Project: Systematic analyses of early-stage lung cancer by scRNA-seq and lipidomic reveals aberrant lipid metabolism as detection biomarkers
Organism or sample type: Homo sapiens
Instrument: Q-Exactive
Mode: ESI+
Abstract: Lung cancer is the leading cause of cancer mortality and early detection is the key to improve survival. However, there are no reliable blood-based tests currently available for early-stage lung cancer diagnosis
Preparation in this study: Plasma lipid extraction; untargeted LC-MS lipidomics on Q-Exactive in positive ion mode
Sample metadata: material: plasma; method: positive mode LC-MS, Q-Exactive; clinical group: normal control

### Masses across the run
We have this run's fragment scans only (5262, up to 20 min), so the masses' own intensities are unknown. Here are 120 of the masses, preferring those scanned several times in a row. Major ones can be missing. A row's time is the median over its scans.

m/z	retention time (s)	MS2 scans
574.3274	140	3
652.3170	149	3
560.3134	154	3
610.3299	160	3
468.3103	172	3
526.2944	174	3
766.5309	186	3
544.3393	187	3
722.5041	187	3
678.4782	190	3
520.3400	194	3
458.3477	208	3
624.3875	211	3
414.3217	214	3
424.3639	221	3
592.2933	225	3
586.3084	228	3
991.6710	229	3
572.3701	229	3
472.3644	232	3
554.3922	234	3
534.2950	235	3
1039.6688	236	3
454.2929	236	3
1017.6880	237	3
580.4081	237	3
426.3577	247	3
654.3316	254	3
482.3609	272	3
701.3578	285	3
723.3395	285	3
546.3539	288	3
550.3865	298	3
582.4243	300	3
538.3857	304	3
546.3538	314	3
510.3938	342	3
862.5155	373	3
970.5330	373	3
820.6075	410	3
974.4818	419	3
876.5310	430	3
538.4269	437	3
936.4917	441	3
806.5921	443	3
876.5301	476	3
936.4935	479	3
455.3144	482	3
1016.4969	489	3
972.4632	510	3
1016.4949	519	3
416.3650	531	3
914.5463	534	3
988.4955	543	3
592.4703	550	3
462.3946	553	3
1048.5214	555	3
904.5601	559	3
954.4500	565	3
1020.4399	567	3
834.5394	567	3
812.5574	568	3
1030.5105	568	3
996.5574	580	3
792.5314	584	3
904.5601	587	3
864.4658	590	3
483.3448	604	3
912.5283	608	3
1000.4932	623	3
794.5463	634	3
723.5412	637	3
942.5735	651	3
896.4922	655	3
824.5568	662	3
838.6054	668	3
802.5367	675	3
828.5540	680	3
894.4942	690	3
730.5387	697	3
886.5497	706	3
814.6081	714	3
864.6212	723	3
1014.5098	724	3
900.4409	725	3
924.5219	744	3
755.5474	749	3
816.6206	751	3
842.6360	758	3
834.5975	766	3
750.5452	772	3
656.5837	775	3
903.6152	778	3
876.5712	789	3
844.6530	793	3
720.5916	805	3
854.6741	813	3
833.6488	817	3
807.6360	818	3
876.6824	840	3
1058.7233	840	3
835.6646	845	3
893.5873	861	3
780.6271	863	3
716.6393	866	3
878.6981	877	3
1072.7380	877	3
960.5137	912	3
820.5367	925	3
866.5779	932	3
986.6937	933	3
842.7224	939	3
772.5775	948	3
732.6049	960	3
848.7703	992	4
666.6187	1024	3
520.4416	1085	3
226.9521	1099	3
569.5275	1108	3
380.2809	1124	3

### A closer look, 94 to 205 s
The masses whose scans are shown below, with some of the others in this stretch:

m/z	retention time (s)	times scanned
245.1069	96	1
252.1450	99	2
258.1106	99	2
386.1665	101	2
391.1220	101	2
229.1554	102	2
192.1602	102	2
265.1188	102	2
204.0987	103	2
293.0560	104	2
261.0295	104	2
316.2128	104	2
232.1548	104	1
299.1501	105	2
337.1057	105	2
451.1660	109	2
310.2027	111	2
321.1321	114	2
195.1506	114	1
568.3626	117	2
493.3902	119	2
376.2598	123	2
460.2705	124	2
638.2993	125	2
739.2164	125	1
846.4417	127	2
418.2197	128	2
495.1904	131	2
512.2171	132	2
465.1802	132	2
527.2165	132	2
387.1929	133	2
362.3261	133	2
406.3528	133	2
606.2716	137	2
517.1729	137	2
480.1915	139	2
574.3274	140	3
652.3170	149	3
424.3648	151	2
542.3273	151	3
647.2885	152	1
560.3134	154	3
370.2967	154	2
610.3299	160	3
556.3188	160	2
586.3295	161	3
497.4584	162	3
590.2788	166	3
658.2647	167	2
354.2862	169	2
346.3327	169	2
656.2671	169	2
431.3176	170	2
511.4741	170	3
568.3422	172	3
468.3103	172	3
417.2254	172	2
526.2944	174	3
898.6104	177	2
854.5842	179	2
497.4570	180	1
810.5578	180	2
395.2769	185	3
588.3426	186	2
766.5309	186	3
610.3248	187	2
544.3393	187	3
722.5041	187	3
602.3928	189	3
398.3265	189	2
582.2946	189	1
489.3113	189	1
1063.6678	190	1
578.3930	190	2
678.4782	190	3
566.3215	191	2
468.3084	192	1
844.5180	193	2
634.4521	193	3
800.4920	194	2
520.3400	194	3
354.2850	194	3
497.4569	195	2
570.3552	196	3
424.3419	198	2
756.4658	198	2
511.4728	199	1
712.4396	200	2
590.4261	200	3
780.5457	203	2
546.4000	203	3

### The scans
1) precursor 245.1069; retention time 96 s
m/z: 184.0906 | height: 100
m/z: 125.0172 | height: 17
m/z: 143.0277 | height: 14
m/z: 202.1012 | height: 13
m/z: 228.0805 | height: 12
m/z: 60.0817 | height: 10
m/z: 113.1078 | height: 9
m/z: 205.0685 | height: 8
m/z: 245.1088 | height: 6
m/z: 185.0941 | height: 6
Tentative composition C9H17N4O2S+. (p = 0.76).
Fragment ions:
  60.0817 C3H10N+
  113.1078 C6H13N2+
  125.0172 C5H5N2S+
  143.0277 C5H7N2OS+
  184.0906 C8H14N3S+ (loss of CH3NO2)
  202.1012 C8H16N3OS+ (loss of HNCO)
  228.0805 C9H14N3O2S+ (loss of NH3)
  245.1088 precursor

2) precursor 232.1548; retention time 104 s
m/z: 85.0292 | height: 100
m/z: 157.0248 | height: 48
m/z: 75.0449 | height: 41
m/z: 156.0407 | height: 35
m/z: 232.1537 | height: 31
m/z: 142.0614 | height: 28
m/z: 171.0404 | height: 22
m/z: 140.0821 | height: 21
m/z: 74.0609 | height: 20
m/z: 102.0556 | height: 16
acylcarnitine; CAR 4:0; C11H21NO4; [M+H]+.
Fragment ions:
  74.0609 C3H8NO+
  75.0449 C3H7O2+
  85.0292 C4H5O2+
  102.0556 C4H8NO2+
  232.1537 precursor

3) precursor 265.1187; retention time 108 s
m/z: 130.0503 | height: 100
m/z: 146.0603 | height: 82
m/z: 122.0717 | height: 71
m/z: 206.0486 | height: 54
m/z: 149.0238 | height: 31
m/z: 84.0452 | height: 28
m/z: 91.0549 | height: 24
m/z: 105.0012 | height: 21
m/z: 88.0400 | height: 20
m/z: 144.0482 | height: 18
Ion formula C13H17N2O4+; adduct and structure open. (p = 0.98). Likely class: Carboxylic acids and derivatives.
Fragment ions:
  84.0452 C4H6NO+
  88.0400 C3H6NO2+
  91.0549 C7H7+
  130.0503 C5H8NO3+
  146.0603 C9H8NO+
  149.0238 C8H5O3+

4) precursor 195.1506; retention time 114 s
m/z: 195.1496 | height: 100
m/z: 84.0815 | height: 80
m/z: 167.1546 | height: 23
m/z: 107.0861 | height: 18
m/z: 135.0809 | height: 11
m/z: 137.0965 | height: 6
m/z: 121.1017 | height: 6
Ion formula C11H19N2O+; adduct and structure open. (p = 0.99).
Fragment ions:
  84.0815 C5H10N+
  107.0861 C8H11+ (loss of C3H8N2O)
  121.1017 C9H13+ (loss of C2H6N2O)
  135.0809 C9H11O+ (loss of C2H8N2)
  137.0965 C9H13O+ (loss of C2H6N2)
  167.1546 C10H19N2+ (loss of CO)
  195.1496 precursor

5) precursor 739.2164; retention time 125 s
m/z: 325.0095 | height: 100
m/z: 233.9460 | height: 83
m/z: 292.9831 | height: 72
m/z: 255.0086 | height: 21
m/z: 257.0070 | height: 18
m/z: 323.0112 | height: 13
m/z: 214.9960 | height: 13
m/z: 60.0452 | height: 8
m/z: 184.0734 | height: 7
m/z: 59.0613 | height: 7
Fragments with one fitting formula: 60.0452 C2H6NO+, 59.0613 C2H7N2+. No confident formula. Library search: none.

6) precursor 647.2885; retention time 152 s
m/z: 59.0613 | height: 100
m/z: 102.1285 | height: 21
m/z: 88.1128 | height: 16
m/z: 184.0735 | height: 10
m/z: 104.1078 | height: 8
Fragments with one fitting formula: 104.1078 C5H14NO+, 102.1285 C6H16N+, 88.1128 C5H14N+, 59.0613 C2H7N2+. No confident formula. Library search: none.

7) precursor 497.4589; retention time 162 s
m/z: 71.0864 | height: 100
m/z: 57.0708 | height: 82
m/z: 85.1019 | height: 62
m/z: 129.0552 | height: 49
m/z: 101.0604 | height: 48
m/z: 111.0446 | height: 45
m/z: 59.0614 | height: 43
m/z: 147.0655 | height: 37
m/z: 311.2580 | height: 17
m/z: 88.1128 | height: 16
Ion formula C31H61O4+; adduct and structure open. (p = 0.99). Likely class: Fatty Acyls.
Fragment ions:
  57.0708 C4H9+
  71.0864 C5H11+
  85.1019 C6H13+
  101.0604 C5H9O2+
  111.0446 C6H7O2+
  129.0552 C6H9O3+
  147.0655 C6H11O4+
  311.2580 C19H35O3+

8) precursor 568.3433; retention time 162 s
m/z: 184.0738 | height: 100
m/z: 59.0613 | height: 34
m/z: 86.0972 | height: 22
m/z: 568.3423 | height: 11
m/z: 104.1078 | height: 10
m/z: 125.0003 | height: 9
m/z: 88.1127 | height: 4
Fragments are those of a lysophosphatidylcholine. Mass fits LPC 22:6, C30H50NO7P, as [M+H]+.
Fragment ions:
  86.0972 C5H12N+
  88.1127 C5H14N+
  104.1078 C5H14NO+
  125.0003 C2H6O4P+
  568.3423 precursor

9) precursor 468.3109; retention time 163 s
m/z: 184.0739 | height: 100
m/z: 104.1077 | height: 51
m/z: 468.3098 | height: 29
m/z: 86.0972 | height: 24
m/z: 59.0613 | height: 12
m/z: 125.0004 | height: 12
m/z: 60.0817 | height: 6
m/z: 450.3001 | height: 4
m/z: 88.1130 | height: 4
Level 3: LPC 14:0 | C22H46NO7P | [M+H]+.
Fragment ions:
  60.0817 C3H10N+
  86.0972 C5H12N+
  88.1130 C5H14N+
  104.1077 C5H14NO+
  125.0004 C2H6O4P+
  450.3001 C22H45NO6P+ (loss of H2O)
  468.3098 precursor

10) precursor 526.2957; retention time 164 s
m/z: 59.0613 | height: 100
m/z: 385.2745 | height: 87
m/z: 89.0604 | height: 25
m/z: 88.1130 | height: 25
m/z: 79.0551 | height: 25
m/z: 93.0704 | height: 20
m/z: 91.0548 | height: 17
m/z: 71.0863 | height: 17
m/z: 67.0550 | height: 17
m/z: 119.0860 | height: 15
lysophosphatidylethanolamine; LPE 22:6; C27H44NO7P; [M+H]+. Double-bond position and branching are not determined.
Fragment ions:
  67.0550 C5H7+
  71.0863 C5H11+
  79.0551 C6H7+
  88.1130 C5H14N+
  91.0548 C7H7+
  93.0704 C7H9+
  119.0860 C9H11+

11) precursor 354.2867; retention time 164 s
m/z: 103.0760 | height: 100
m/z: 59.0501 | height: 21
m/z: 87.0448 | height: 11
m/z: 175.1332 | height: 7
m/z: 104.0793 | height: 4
Likely formula C17H36O6 ([M+NH4]+, ion C17H40NO6+). (p = 0.95). Likely class: Organooxygen compounds.
Possible structures for C17H36O6 [M+NH4]+ (probability):
  CCCCOCCOCCOCOCCOCCOCCCC 0.42
  none of these 0.58
Fragment ions:
  59.0501 C3H7O+
  87.0448 C4H7O2+
  103.0760 C5H11O2+
  175.1332 C9H19O3+

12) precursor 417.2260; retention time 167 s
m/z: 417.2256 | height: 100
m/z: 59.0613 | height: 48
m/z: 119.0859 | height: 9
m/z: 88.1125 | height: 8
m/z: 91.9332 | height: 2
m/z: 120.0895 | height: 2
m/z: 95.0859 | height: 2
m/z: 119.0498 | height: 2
Tentative composition C24H33O6+. A better scan would help confirm this.

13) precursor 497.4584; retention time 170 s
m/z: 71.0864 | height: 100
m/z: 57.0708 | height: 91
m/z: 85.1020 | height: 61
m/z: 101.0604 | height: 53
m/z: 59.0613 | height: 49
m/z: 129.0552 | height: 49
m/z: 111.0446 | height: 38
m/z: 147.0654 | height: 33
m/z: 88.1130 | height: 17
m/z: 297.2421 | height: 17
Ion formula C31H61O4+; adduct and structure open. (p = 0.99).
Fragment ions:
  57.0708 C4H9+
  71.0864 C5H11+
  85.1020 C6H13+
  101.0604 C5H9O2+
  111.0446 C6H7O2+
  129.0552 C6H9O3+
  147.0654 C6H11O4+
  297.2421 C18H33O3+

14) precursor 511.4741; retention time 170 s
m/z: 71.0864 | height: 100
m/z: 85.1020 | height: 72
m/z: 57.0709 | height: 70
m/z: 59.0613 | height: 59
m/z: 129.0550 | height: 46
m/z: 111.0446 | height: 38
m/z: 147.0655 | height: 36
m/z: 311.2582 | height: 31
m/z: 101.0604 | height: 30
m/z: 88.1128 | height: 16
Ion formula C32H63O4+; adduct and structure open. (p = 0.99). Likely class: Fatty Acyls.
Fragment ions:
  57.0709 C4H9+
  71.0864 C5H11+
  85.1020 C6H13+
  101.0604 C5H9O2+
  111.0446 C6H7O2+
  129.0550 C6H9O3+
  147.0655 C6H11O4+
  311.2582 C19H35O3+

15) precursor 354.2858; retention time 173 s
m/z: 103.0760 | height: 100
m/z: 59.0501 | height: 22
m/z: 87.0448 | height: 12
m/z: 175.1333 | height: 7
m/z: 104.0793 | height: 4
Likely formula C17H36O6 ([M+NH4]+, ion C17H40NO6+). (p = 0.95). Likely class: Organooxygen compounds.
Possible structures for C17H36O6 [M+NH4]+ (probability):
  CCCCOCCOCCOCOCCOCCOCCCC 0.42
  none of these 0.58
Fragment ions:
  59.0501 C3H7O+
  87.0448 C4H7O2+
  103.0760 C5H11O2+
  175.1333 C9H19O3+

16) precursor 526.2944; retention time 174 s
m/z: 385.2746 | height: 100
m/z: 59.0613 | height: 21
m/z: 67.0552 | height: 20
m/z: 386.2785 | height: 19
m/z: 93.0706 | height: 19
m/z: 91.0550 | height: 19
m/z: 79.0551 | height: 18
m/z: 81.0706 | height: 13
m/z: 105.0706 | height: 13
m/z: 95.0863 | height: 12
LPE 22:6, C27H44NO7P, [M+H]+; lysophosphatidylethanolamine by its class-specific fragments.
Fragment ions:
  67.0552 C5H7+
  79.0551 C6H7+
  81.0706 C6H9+
  91.0550 C7H7+
  93.0706 C7H9+
  95.0863 C7H11+
  105.0706 C8H9+

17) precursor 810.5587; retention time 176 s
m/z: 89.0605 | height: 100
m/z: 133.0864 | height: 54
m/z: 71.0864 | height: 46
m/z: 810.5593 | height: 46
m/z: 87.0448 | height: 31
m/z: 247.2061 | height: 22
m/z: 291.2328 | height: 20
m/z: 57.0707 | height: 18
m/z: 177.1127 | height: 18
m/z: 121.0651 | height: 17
Likely formula C41H76O14 ([M+NH4]+, ion C41H80NO14+). (p = 0.95). Likely class: Phenol ethers.
Possible structures for C41H76O14 [M+NH4]+ (probability):
  CCCCCCCCCc1ccc(OCCOCCOCCOCCOCCOCCOCCOCCOCCOCCOCCOCCOCCO)cc1 0.46
  CCCCCCC(C)(C)c1ccc(OCCOCCOCCOCCOCCOCCOCCOCCOCCOCCOCCOCCOCCO)cc1 0.07
  CCC(C)CCC(CC)c1ccc(OCCOCCOCCOCCOCCOCCOCCOCCOCCOCCOCCOCCOCCO)cc1 0.05
  CCCCCC(C)(CC)c1ccc(OCCOCCOCCOCCOCCOCCOCCOCCOCCOCCOCCOCCOCCO)cc1 0.04
  none of these 0.38
Fragment ions:
  57.0707 C4H9+
  71.0864 C5H11+
  87.0448 C4H7O2+
  89.0605 C4H9O2+
  121.0651 C8H9O+
  133.0864 C6H13O3+
  177.1127 C8H17O4+
  247.2061 C17H27O+
  291.2328 C19H31O2+
  810.5593 precursor

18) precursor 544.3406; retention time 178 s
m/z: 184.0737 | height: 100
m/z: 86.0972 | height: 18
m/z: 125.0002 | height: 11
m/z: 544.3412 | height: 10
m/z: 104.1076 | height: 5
[M+H]+ of LPC 20:4, C28H50NO7P (rule-based lipid annotation).
Fragment ions:
  86.0972 C5H12N+
  104.1076 C5H14NO+
  125.0002 C2H6O4P+
  544.3412 precursor

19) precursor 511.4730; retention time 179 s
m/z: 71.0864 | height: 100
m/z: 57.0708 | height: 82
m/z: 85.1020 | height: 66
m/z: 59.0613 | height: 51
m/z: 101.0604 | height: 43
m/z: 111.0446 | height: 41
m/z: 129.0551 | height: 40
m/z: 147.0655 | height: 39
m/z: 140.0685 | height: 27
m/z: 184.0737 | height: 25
Ion formula C32H63O4+; adduct and structure open. (p = 0.98). Likely class: Fatty Acyls.
Fragment ions:
  57.0708 C4H9+
  71.0864 C5H11+
  85.1020 C6H13+
  101.0604 C5H9O2+
  111.0446 C6H7O2+
  129.0551 C6H9O3+
  147.0655 C6H11O4+

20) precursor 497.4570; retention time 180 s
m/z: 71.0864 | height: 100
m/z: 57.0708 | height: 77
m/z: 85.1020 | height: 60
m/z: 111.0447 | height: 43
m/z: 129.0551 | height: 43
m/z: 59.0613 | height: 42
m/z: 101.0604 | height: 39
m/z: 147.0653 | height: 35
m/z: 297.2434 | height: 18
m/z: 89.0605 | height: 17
Ion formula C31H61O4+; adduct and structure open. (p = 0.99). Likely class: Fatty Acyls.
Fragment ions:
  57.0708 C4H9+
  71.0864 C5H11+
  85.1020 C6H13+
  101.0604 C5H9O2+
  111.0447 C6H7O2+
  129.0551 C6H9O3+
  147.0653 C6H11O4+
  297.2434 C18H33O3+

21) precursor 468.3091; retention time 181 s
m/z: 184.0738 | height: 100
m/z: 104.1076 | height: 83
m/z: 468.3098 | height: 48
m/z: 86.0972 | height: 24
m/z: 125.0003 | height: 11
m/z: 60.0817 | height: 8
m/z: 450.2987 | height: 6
Lipid: LPC 14:0 (C22H46NO7P, [M+H]+).
Fragment ions:
  60.0817 C3H10N+
  86.0972 C5H12N+
  104.1076 C5H14NO+
  125.0003 C2H6O4P+
  450.2987 C22H45NO6P+ (loss of H2O)
  468.3098 precursor

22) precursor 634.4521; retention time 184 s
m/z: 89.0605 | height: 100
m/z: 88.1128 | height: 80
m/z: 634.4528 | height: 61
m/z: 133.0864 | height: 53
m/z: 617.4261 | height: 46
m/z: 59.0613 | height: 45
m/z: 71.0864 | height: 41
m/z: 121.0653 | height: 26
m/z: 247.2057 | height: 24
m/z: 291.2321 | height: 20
Ion formula C33H64NO10+; adduct and structure open. (p = 1.00). Likely class: Phenol ethers.
Fragment ions:
  71.0864 C5H11+
  89.0605 C4H9O2+
  121.0653 C8H9O+
  133.0864 C6H13O3+
  247.2057 C17H27O+
  291.2321 C19H31O2+
  617.4261 C33H61O10+ (loss of NH3)
  634.4528 precursor

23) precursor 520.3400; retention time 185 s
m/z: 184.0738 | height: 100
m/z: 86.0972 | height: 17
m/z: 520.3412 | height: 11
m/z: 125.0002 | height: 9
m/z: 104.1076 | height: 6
Fragments are those of a lysophosphatidylcholine. Mass fits LPC 18:2, C26H50NO7P, as [M+H]+.
Fragment ions:
  86.0972 C5H12N+
  104.1076 C5H14NO+
  125.0002 C2H6O4P+
  520.3412 precursor

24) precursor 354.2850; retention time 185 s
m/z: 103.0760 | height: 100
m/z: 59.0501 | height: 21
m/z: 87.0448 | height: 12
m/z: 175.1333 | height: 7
Likely formula C17H36O6 ([M+NH4]+, ion C17H40NO6+). (p = 0.94). Likely class: Organooxygen compounds.
Possible structures for C17H36O6 [M+NH4]+ (probability):
  CCCCOCCOCCOCOCCOCCOCCCC 0.42
  none of these 0.58
Fragment ions:
  59.0501 C3H7O+
  87.0448 C4H7O2+
  103.0760 C5H11O2+
  175.1333 C9H19O3+

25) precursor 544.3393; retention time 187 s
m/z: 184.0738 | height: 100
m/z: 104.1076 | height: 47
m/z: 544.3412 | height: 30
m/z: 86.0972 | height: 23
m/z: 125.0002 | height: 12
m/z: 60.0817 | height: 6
[M+H]+ of LPC 20:4, C28H50NO7P (rule-based lipid annotation).
Fragment ions:
  60.0817 C3H10N+
  86.0972 C5H12N+
  104.1076 C5H14NO+
  125.0002 C2H6O4P+
  544.3412 precursor

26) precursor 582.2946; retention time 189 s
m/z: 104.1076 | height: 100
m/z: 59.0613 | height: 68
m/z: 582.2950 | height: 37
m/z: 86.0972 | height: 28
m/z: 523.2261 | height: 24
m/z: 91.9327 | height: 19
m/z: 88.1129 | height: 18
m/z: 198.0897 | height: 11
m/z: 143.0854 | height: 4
Comes out with scan 18, and the two masses fit one molecule, C28H50NO7P, as [M+H]+ there and [M+K]+ here. The ion is then C28H50KNO7P+.
Fragment ions:
  86.0972 C5H12N+
  88.1129 C5H14N+
  104.1076 C5H14NO+
  143.0854 C11H11+
  523.2261 C25H41KO7P+ (loss of C3H9N)
  582.2950 precursor

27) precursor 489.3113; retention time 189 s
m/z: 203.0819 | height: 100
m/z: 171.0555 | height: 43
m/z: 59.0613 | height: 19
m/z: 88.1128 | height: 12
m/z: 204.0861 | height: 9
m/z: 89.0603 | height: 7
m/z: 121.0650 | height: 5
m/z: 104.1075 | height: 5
Fragments with one fitting formula: 89.0603 C4H9O2+, 88.1128 C5H14N+, 59.0613 C2H7N2+. No confident formula. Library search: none.

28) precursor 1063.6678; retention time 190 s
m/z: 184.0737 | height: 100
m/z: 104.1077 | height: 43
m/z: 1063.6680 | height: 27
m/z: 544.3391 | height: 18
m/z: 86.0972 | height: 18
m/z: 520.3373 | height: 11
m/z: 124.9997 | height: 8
Tentative composition C52H100N2NaO14P2+. What was isolated is the M+2 isotope of that ion. (p = 0.62)

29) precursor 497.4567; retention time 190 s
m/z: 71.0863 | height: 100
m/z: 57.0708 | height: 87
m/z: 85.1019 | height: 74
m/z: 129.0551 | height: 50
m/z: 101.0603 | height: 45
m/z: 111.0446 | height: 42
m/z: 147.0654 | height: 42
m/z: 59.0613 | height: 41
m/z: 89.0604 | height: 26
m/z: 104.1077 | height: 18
Ion formula C31H61O4+; adduct and structure open. (p = 0.99). Likely class: Fatty Acyls.
Fragment ions:
  57.0708 C4H9+
  71.0863 C5H11+
  85.1019 C6H13+
  101.0603 C5H9O2+
  111.0446 C6H7O2+
  129.0551 C6H9O3+
  147.0654 C6H11O4+

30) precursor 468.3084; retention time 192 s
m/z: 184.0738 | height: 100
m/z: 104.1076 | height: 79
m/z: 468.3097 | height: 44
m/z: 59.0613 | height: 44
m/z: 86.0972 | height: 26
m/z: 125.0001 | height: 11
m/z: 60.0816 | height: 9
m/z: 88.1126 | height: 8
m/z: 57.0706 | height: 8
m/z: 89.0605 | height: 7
Level 3: LPC 14:0 | C22H46NO7P | [M+H]+.
Fragment ions:
  57.0706 C4H9+
  60.0816 C3H10N+
  86.0972 C5H12N+
  88.1126 C5H14N+
  89.0605 C4H9O2+
  104.1076 C5H14NO+
  125.0001 C2H6O4P+
  468.3097 precursor

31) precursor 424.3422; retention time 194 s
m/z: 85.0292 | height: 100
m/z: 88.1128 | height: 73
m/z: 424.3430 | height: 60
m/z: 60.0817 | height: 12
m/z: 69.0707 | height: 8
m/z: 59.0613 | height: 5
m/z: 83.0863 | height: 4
Ion formula C25H46NO4+; adduct and structure open. (p = 1.00). Likely class: Fatty Acyls.
Fragment ions:
  60.0817 C3H10N+
  69.0707 C5H9+
  83.0863 C6H11+
  85.0292 C4H5O2+
  88.1128 C5H14N+
  424.3430 precursor

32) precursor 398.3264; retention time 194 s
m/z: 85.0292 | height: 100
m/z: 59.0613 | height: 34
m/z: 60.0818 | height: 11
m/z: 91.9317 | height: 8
Fragments are those of a acylcarnitine. Mass fits CAR 16:1, C23H43NO4, as [M+H]+. The chain is known only by its carbons and double bonds.
Fragment ions:
  60.0818 C3H10N+
  85.0292 C4H5O2+

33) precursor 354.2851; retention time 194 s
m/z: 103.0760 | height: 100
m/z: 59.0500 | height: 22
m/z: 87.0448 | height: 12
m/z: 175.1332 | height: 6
Likely formula C17H36O6 ([M+NH4]+, ion C17H40NO6+). (p = 0.95).
Possible structures for C17H36O6 [M+NH4]+ (probability):
  CCCCOCCOCCOCOCCOCCOCCCC 0.42
  none of these 0.58
Fragment ions:
  59.0500 C3H7O+
  87.0448 C4H7O2+
  103.0760 C5H11O2+
  175.1332 C9H19O3+

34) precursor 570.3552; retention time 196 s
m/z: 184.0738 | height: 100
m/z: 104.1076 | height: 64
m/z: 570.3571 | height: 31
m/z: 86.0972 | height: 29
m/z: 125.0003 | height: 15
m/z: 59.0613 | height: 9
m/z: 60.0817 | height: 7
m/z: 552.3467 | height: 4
Fragments are those of a lysophosphatidylcholine. Mass fits LPC 22:5, C30H52NO7P, as [M+H]+.
Fragment ions:
  60.0817 C3H10N+
  86.0972 C5H12N+
  104.1076 C5H14NO+
  125.0003 C2H6O4P+
  552.3467 C30H51NO6P+ (loss of H2O)
  570.3571 precursor

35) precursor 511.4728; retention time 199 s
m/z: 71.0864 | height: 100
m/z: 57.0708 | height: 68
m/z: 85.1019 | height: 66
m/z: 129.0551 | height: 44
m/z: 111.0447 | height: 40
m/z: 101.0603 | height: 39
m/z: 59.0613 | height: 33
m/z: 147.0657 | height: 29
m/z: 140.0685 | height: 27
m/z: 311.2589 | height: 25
Ion formula C32H63O4+; adduct and structure open. (p = 0.99). Likely class: Fatty Acyls.
Fragment ions:
  57.0708 C4H9+
  71.0864 C5H11+
  85.1019 C6H13+
  101.0603 C5H9O2+
  111.0447 C6H7O2+
  129.0551 C6H9O3+
  147.0657 C6H11O4+
  311.2589 C19H35O3+

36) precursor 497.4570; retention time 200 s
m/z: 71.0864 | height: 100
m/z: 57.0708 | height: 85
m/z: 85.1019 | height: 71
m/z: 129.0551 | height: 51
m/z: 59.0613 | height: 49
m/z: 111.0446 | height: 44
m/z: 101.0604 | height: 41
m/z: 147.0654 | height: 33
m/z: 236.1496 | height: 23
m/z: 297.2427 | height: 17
Ion formula C31H61O4+; adduct and structure open. (p = 0.99). Likely class: Fatty Acyls.
Fragment ions:
  57.0708 C4H9+
  71.0864 C5H11+
  85.1019 C6H13+
  101.0604 C5H9O2+
  111.0446 C6H7O2+
  129.0551 C6H9O3+
  147.0654 C6H11O4+
  297.2427 C18H33O3+

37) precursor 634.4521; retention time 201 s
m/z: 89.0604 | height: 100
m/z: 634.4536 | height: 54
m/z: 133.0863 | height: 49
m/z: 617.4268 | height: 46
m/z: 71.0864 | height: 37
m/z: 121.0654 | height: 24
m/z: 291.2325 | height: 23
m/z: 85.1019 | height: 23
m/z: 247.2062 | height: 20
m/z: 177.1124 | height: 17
Ion formula C33H64NO10+; adduct and structure open. (p = 1.00).
Fragment ions:
  71.0864 C5H11+
  85.1019 C6H13+
  89.0604 C4H9O2+
  121.0654 C8H9O+
  133.0863 C6H13O3+
  177.1124 C8H17O4+
  247.2062 C17H27O+
  291.2325 C19H31O2+
  617.4268 C33H61O10+ (loss of NH3)
  634.4536 precursor

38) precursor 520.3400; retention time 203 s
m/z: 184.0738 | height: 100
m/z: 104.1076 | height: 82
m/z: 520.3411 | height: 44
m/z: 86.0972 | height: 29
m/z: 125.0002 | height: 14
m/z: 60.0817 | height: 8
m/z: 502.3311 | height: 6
lysophosphatidylcholine; LPC 18:2; C26H50NO7P; [M+H]+. The chain is known only by its carbons and double bonds.
Fragment ions:
  60.0817 C3H10N+
  86.0972 C5H12N+
  104.1076 C5H14NO+
  125.0002 C2H6O4P+
  502.3311 C26H49NO6P+ (loss of H2O)
  520.3411 precursor

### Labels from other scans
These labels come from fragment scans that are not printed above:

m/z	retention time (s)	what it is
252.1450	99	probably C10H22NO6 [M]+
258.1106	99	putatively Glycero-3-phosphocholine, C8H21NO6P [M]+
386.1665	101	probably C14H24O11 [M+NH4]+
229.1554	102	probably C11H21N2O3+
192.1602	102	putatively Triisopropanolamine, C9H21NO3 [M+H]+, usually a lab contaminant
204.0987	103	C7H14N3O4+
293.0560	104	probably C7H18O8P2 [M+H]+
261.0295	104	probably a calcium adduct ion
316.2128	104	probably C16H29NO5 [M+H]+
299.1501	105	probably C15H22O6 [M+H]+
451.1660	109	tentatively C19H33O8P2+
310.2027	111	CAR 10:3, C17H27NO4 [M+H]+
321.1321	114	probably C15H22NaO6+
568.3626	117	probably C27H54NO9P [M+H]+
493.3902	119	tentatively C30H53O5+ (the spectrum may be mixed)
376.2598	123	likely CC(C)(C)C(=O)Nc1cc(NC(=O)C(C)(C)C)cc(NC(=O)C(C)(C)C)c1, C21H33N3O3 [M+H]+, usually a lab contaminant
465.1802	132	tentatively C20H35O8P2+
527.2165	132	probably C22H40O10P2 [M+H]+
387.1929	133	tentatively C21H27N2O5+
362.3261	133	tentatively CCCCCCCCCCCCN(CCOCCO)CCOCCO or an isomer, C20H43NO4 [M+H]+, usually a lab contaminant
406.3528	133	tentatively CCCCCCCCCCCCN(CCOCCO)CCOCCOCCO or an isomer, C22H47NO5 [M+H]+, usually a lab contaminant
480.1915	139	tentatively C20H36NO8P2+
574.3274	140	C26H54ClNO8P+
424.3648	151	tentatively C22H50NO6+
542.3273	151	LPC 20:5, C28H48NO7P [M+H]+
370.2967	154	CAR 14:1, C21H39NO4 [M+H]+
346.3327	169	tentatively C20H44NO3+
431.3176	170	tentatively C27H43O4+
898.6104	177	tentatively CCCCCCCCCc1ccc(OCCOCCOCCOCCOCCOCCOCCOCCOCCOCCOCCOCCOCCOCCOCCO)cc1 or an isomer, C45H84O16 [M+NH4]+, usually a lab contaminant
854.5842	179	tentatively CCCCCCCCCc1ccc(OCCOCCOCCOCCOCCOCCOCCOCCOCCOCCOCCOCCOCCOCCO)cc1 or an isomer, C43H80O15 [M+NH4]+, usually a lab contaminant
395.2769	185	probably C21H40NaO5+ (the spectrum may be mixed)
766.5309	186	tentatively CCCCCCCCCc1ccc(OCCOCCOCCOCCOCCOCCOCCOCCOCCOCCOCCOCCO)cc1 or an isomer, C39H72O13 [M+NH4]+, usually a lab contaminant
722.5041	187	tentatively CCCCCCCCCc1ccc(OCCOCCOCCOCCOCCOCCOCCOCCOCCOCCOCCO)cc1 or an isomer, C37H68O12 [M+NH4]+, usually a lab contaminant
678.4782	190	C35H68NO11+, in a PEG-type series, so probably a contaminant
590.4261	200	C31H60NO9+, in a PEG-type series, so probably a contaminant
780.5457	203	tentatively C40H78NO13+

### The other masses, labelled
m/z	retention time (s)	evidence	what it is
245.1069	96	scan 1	tentatively C9H17N4O2S+
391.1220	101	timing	probably [M+Na]+ of the molecule that gives 386.1665 (C14H24O11)
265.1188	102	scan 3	C13H17N2O4+
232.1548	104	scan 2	CAR 4:0, C11H21NO4 [M+H]+
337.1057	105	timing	probably [M+K]+ of the molecule that gives 299.1501 (C15H22O6)
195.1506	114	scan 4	C11H19N2O+
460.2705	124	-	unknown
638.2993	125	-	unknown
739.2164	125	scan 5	unknown
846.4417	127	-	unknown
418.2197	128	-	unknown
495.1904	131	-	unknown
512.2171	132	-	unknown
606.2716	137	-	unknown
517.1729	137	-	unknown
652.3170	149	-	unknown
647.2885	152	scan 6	unknown
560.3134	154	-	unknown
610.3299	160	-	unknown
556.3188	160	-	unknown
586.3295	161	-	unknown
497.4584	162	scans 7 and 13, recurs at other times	C31H61O4+ (perhaps background, or a peak's tail)
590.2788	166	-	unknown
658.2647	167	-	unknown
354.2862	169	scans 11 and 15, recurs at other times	probably C17H36O6 [M+NH4]+ (perhaps background, or a peak's tail)
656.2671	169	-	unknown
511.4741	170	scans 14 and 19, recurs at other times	C32H63O4+ (perhaps background, or a peak's tail)
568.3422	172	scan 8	LPC 22:6, C30H50NO7P [M+H]+
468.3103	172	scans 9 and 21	LPC 14:0, C22H46NO7P [M+H]+
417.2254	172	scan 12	tentatively C24H33O6+
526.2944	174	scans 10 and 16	LPE 22:6, C27H44NO7P [M+H]+
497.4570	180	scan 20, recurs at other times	C31H61O4+ (perhaps background, or a peak's tail)
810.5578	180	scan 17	probably C41H76O14 [M+NH4]+, in a PEG-type series, so probably a contaminant
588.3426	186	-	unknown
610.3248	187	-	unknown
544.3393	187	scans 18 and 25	LPC 20:4, C28H50NO7P [M+H]+
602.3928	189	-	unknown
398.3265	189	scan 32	CAR 16:1, C23H43NO4 [M+H]+
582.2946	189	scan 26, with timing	probably [M+K]+ of the molecule that gives 544.3393 (LPC 20:4)
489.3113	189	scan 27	unknown
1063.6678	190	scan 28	perhaps an isotope peak of C52H100N2NaO14P2+
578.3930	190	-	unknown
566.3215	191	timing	probably [M+Na]+ of the molecule that gives 544.3393 (LPC 20:4)
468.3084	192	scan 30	LPC 14:0, C22H46NO7P [M+H]+
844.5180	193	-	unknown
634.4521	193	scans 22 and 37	C33H64NO10+, in a PEG-type series, so probably a contaminant
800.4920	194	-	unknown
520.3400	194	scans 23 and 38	LPC 18:2, C26H50NO7P [M+H]+
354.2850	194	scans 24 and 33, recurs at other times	probably C17H36O6 [M+NH4]+ (perhaps background, or a peak's tail)
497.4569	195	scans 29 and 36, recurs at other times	C31H61O4+ (perhaps background, or a peak's tail)
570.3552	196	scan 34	LPC 22:5, C30H52NO7P [M+H]+
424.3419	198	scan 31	C25H46NO4+
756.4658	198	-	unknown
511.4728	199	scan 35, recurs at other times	C32H63O4+ (perhaps background, or a peak's tail)
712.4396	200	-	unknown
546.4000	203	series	likely a PEG-type polymer or detergent, one of a series with steps of C2H4O

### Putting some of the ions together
- At 101 s, 2 masses probably come from one molecule, C14H24O11: 386.1665 [M+NH4]+ and 391.1220 [M+Na]+.
- At 105 s, 2 masses probably come from one molecule, C15H22O6: 299.1501 [M+H]+ and 337.1057 [M+K]+.
- At 187 s, 3 masses probably come from one molecule, LPC 20:4 (C28H50NO7P): 544.3393 [M+H]+, 566.3215 [M+Na]+ and 582.2946 [M+K]+.